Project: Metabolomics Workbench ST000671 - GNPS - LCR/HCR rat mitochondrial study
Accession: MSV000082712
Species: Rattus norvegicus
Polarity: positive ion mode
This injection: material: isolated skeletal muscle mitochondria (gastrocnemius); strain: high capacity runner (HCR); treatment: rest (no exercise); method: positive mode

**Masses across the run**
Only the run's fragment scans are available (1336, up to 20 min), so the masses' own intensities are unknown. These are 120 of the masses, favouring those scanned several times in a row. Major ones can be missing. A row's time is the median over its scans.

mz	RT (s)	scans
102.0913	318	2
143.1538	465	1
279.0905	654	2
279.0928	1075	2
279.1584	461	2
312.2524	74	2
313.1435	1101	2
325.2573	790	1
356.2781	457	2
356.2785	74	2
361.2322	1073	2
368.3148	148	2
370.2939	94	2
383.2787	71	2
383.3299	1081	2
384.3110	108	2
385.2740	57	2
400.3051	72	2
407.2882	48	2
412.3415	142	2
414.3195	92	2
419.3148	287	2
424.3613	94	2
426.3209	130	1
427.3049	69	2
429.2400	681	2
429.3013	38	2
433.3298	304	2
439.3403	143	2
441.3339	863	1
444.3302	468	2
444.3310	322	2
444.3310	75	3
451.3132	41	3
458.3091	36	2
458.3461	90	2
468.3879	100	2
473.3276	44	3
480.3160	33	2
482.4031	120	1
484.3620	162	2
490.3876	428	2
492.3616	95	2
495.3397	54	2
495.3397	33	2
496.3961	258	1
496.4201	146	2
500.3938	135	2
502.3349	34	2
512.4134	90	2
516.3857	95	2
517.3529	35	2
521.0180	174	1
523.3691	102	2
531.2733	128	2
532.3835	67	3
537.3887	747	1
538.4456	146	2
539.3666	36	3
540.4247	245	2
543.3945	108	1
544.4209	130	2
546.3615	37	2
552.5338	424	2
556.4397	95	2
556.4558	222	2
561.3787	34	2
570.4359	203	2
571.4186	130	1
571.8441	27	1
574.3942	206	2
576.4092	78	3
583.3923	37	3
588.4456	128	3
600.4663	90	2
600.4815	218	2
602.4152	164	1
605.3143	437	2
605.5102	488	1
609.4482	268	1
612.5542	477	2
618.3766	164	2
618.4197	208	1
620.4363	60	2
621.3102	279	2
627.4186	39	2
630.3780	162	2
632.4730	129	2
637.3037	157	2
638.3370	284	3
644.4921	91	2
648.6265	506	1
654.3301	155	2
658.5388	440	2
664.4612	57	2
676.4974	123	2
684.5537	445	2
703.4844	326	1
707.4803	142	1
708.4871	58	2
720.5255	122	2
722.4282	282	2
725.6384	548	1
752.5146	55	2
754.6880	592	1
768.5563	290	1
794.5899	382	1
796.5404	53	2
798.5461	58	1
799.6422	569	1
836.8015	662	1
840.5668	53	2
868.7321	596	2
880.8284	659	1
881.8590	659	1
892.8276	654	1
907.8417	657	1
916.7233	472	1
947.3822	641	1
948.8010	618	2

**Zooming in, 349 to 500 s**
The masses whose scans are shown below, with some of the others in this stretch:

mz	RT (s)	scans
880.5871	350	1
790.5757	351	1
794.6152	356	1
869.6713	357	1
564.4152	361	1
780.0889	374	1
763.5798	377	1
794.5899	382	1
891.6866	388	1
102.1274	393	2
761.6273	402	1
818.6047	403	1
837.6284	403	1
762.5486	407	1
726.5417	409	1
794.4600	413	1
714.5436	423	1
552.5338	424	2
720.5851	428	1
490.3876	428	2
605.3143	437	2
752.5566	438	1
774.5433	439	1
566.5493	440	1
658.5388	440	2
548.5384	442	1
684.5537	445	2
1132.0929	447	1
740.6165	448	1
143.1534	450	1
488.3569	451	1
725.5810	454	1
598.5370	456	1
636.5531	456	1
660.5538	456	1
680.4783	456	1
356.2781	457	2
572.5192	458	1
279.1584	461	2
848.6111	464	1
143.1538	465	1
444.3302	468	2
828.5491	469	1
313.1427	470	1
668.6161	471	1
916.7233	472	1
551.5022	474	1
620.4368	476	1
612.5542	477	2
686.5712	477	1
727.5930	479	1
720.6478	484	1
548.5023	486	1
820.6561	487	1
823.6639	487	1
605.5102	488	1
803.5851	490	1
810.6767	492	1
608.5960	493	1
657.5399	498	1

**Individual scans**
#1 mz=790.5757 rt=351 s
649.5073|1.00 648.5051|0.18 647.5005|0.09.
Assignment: Best ion formula, uncertain: C46H81NO7P+. Class: Glycerophospholipids.
Peak assignments: 647.5005 = C36H72O7P+

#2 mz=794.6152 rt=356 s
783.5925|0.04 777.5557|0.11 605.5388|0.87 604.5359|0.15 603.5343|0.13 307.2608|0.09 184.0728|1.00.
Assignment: Best ion formula, uncertain: C45H85N3O6P+.
Peak assignments: 605.5388 = C34H74N2O4P+

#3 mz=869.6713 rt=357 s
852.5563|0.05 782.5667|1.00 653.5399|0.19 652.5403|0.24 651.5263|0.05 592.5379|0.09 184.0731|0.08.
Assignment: C49H94N2O8P+; most likely C49H90NO8P as [M+NH4]+. No structure assigned.
Peak assignments: 782.5667 = C44H81NO8P+ | 653.5399 = C38H74N2O4P+ | 651.5263 = C38H72N2O4P+ | 184.0731 = C5H15NO4P+

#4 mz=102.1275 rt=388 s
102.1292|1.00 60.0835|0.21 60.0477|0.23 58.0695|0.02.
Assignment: Best ion formula, uncertain: C6H16N+.

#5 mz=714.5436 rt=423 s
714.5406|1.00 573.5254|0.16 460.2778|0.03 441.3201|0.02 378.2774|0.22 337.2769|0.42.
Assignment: Best ion formula, uncertain: C40H77NO7P+.
Peak assignments: 714.5406 = C40H77NO7P+ (precursor) | 573.5254 = C38H69O3+ | 378.2774 = C19H41NO4P+ | 337.2769 = C24H35N+•

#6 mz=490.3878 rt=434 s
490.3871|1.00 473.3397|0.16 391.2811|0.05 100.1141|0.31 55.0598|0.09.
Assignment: Best ion formula, uncertain: C30H52NO4+. A better scan would help confirm this.

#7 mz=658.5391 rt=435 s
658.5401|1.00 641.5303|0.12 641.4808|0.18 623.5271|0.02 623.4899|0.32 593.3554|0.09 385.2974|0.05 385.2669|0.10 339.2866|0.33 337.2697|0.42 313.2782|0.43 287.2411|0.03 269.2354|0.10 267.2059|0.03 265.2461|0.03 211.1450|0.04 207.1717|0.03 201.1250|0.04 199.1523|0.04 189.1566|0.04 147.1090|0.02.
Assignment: The ion is C41H72NO5+.

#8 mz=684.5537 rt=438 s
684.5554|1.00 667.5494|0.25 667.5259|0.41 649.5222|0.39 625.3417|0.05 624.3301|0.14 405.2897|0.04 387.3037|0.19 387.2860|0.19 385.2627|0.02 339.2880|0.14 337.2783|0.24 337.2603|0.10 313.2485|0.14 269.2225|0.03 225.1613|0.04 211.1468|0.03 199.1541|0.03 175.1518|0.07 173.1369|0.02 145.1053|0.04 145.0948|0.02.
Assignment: The ion is C43H74NO5+.

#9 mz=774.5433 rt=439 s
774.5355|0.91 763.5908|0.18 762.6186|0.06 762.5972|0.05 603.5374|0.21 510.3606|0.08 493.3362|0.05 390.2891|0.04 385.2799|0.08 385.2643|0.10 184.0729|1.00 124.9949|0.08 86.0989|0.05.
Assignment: Best ion formula, uncertain: C43H78NNaO7P+. Class: Glycerophospholipids. This ion alone may not settle the call.
Peak assignments: 774.5355 = C43H78NNaO7P+ (precursor) | 603.5374 = C39H71O4+

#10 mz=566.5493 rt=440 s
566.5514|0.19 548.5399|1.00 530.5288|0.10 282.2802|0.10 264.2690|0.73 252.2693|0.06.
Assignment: Level 3: Cer 18:1;O2/18:0 | C36H71NO3 | [M+H]+.
Peak assignments: 566.5514 = C36H72NO3+ (precursor) | 548.5399 = C36H70NO2+ | 530.5288 = C36H68NO+ | 282.2802 = C18H36NO+ | 264.2690 = C18H34N+ | 252.2693 = C17H34N+

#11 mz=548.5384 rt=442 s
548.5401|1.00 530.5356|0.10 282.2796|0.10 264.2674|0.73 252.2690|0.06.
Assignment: Comes out with scan 10, and the two masses fit one molecule, C36H71NO3, as [M+H]+ there and [M+H-H2O]+ here. That would make the ion C36H70NO2+.

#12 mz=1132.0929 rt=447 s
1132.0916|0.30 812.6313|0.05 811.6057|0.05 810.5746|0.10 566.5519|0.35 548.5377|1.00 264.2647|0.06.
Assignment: Best ion formula, uncertain: C72H143N2O6+. Much of the strong signal is not assigned to this ion.

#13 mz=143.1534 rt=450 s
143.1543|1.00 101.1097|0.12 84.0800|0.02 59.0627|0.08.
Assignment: Best ion formula, uncertain: C8H19N2+. The call may need more than this one scan.

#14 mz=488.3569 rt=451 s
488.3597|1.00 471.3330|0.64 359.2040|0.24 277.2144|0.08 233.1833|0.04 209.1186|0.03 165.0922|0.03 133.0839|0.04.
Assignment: Best ion formula, uncertain: C26H50NO7+. The call may need more than this one scan.
Structure candidates for C26H46O7 [M+NH4]+, most likely first: CC(C)(C)CC(C)(C)c1ccc(OCCOCCOCCOCCOCCOCCO)cc1 0.44 | other 0.56
Peak assignments: 488.3597 = C26H50NO7+ (precursor) | 471.3330 = C26H47O7+ | 209.1186 = C12H17O3+ | 165.0922 = C10H13O2+

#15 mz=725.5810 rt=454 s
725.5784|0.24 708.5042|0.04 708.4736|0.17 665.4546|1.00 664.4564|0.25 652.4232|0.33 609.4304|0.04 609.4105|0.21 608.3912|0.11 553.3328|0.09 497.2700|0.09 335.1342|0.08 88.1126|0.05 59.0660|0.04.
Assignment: The ion is C45H77N2O5+. This ion alone may not settle the call. Much of the strong signal is not assigned to this ion.

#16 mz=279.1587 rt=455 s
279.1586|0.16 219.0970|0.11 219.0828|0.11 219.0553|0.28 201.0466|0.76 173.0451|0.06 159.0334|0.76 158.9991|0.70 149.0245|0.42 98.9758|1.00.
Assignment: Reads as calcium adduct ion (CaC10H27N2O4+).

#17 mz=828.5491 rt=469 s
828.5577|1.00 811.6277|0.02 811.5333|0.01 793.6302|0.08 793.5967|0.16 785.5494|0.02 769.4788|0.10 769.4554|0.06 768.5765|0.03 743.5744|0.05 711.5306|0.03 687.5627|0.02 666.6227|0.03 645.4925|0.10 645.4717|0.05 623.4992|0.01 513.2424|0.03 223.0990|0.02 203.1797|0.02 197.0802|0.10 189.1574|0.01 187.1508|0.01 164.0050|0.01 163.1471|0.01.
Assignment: Best ion formula, uncertain: C46H80NNaO8P+.

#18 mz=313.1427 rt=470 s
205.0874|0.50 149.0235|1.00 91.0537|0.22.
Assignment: Likely Benzyl butyl phthalate, CCCCOC(=O)c1ccccc1C(=O)OCc1ccccc1 or a close isomer (C19H20O4, [M+H]+). Class: Benzene and substituted derivatives.
Structure candidates for C19H20O4 [M+H]+, most likely first: Benzyl butyl phthalate, CCCCOC(=O)c1ccccc1C(=O)OCc1ccccc1 0.45 | other 0.55
Peak assignments: 149.0235 = C8H5O3+ | 91.0537 = C7H7+

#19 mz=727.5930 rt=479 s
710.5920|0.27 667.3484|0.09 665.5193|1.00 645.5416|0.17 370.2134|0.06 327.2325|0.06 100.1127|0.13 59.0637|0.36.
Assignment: Best ion formula, uncertain: C45H79N2O5+. This ion alone may not settle the call.

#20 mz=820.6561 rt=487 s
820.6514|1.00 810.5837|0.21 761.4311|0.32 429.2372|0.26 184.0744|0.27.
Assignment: Best ion formula, uncertain: C47H92NNaO6P+. This ion alone may not settle the call.

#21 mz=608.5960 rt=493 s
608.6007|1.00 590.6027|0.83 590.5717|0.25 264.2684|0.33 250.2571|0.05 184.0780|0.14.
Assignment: Best ion formula, uncertain: C39H78NO3+.

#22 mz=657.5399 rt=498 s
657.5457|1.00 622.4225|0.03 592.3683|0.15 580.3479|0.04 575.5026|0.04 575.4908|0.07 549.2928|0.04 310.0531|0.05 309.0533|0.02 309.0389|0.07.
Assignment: The ion is C40H74NaO5+. This ion alone may not settle the call.

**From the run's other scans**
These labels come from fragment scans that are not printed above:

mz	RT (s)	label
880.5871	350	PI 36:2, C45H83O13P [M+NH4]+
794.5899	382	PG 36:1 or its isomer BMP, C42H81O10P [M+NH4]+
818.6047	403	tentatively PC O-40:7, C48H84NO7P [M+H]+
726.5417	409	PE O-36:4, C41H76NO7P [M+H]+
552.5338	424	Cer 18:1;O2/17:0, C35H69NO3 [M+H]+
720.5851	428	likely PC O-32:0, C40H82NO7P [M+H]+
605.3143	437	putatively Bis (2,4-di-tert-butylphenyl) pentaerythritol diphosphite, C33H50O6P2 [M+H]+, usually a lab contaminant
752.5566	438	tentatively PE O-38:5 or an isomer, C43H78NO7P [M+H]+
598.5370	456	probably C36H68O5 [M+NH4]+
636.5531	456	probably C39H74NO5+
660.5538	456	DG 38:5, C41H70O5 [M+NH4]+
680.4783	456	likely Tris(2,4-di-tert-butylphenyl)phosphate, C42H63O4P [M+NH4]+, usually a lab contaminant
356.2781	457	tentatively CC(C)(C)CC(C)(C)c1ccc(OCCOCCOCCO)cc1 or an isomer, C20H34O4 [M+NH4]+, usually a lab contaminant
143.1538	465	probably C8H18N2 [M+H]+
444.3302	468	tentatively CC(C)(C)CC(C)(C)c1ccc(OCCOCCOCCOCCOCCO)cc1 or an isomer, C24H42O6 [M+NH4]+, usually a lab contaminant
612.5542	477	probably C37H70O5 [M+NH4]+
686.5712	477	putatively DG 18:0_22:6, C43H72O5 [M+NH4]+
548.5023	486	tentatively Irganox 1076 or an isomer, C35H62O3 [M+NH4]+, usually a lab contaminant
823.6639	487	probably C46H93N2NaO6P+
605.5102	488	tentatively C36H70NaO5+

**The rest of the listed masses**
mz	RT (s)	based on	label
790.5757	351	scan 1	tentatively C46H81NO7P+
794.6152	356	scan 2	tentatively C45H85N3O6P+
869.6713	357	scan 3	probably C49H90NO8P [M+NH4]+
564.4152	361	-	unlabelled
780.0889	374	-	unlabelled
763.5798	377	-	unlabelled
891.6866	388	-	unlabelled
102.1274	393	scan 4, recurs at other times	tentatively C6H16N+ (perhaps background, or a peak's tail)
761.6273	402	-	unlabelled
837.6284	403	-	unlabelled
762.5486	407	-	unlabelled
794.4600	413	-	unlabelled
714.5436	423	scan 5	tentatively C40H77NO7P+
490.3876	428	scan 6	tentatively C30H52NO4+
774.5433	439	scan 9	tentatively C43H78NNaO7P+
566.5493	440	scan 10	Cer 18:1;O2/18:0, C36H71NO3 [M+H]+
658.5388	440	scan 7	probably C41H72NO5+
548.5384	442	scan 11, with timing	probably [M+H-H2O]+ of the molecule that gives 566.5493 (Cer 18:1;O2/18:0)
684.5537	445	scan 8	probably C43H74NO5+
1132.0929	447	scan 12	tentatively C72H143N2O6+ (the spectrum may be mixed)
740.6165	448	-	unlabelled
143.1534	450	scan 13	tentatively C8H19N2+
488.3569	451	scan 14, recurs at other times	tentatively C26H50NO7+ (perhaps background, or a peak's tail)
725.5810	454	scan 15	probably C45H77N2O5+ (the spectrum may be mixed)
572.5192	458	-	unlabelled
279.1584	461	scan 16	probably a calcium adduct ion
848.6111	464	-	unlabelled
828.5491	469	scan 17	tentatively C46H80NNaO8P+
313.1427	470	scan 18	likely Benzyl butyl phthalate or an isomer, C19H20O4 [M+H]+, usually a lab contaminant
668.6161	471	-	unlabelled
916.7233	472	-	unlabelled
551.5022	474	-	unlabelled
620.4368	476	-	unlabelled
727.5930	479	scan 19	tentatively C45H79N2O5+
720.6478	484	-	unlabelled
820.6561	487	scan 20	tentatively C47H92NNaO6P+
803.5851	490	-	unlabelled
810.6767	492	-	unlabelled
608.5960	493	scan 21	tentatively C39H78NO3+
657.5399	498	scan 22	probably C40H74NaO5+

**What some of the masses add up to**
- At 440 s, 2 masses probably come from one molecule, Cer 18:1;O2/18:0 (C36H71NO3): 566.5493 [M+H]+ and 548.5384 [M+H-H2O]+.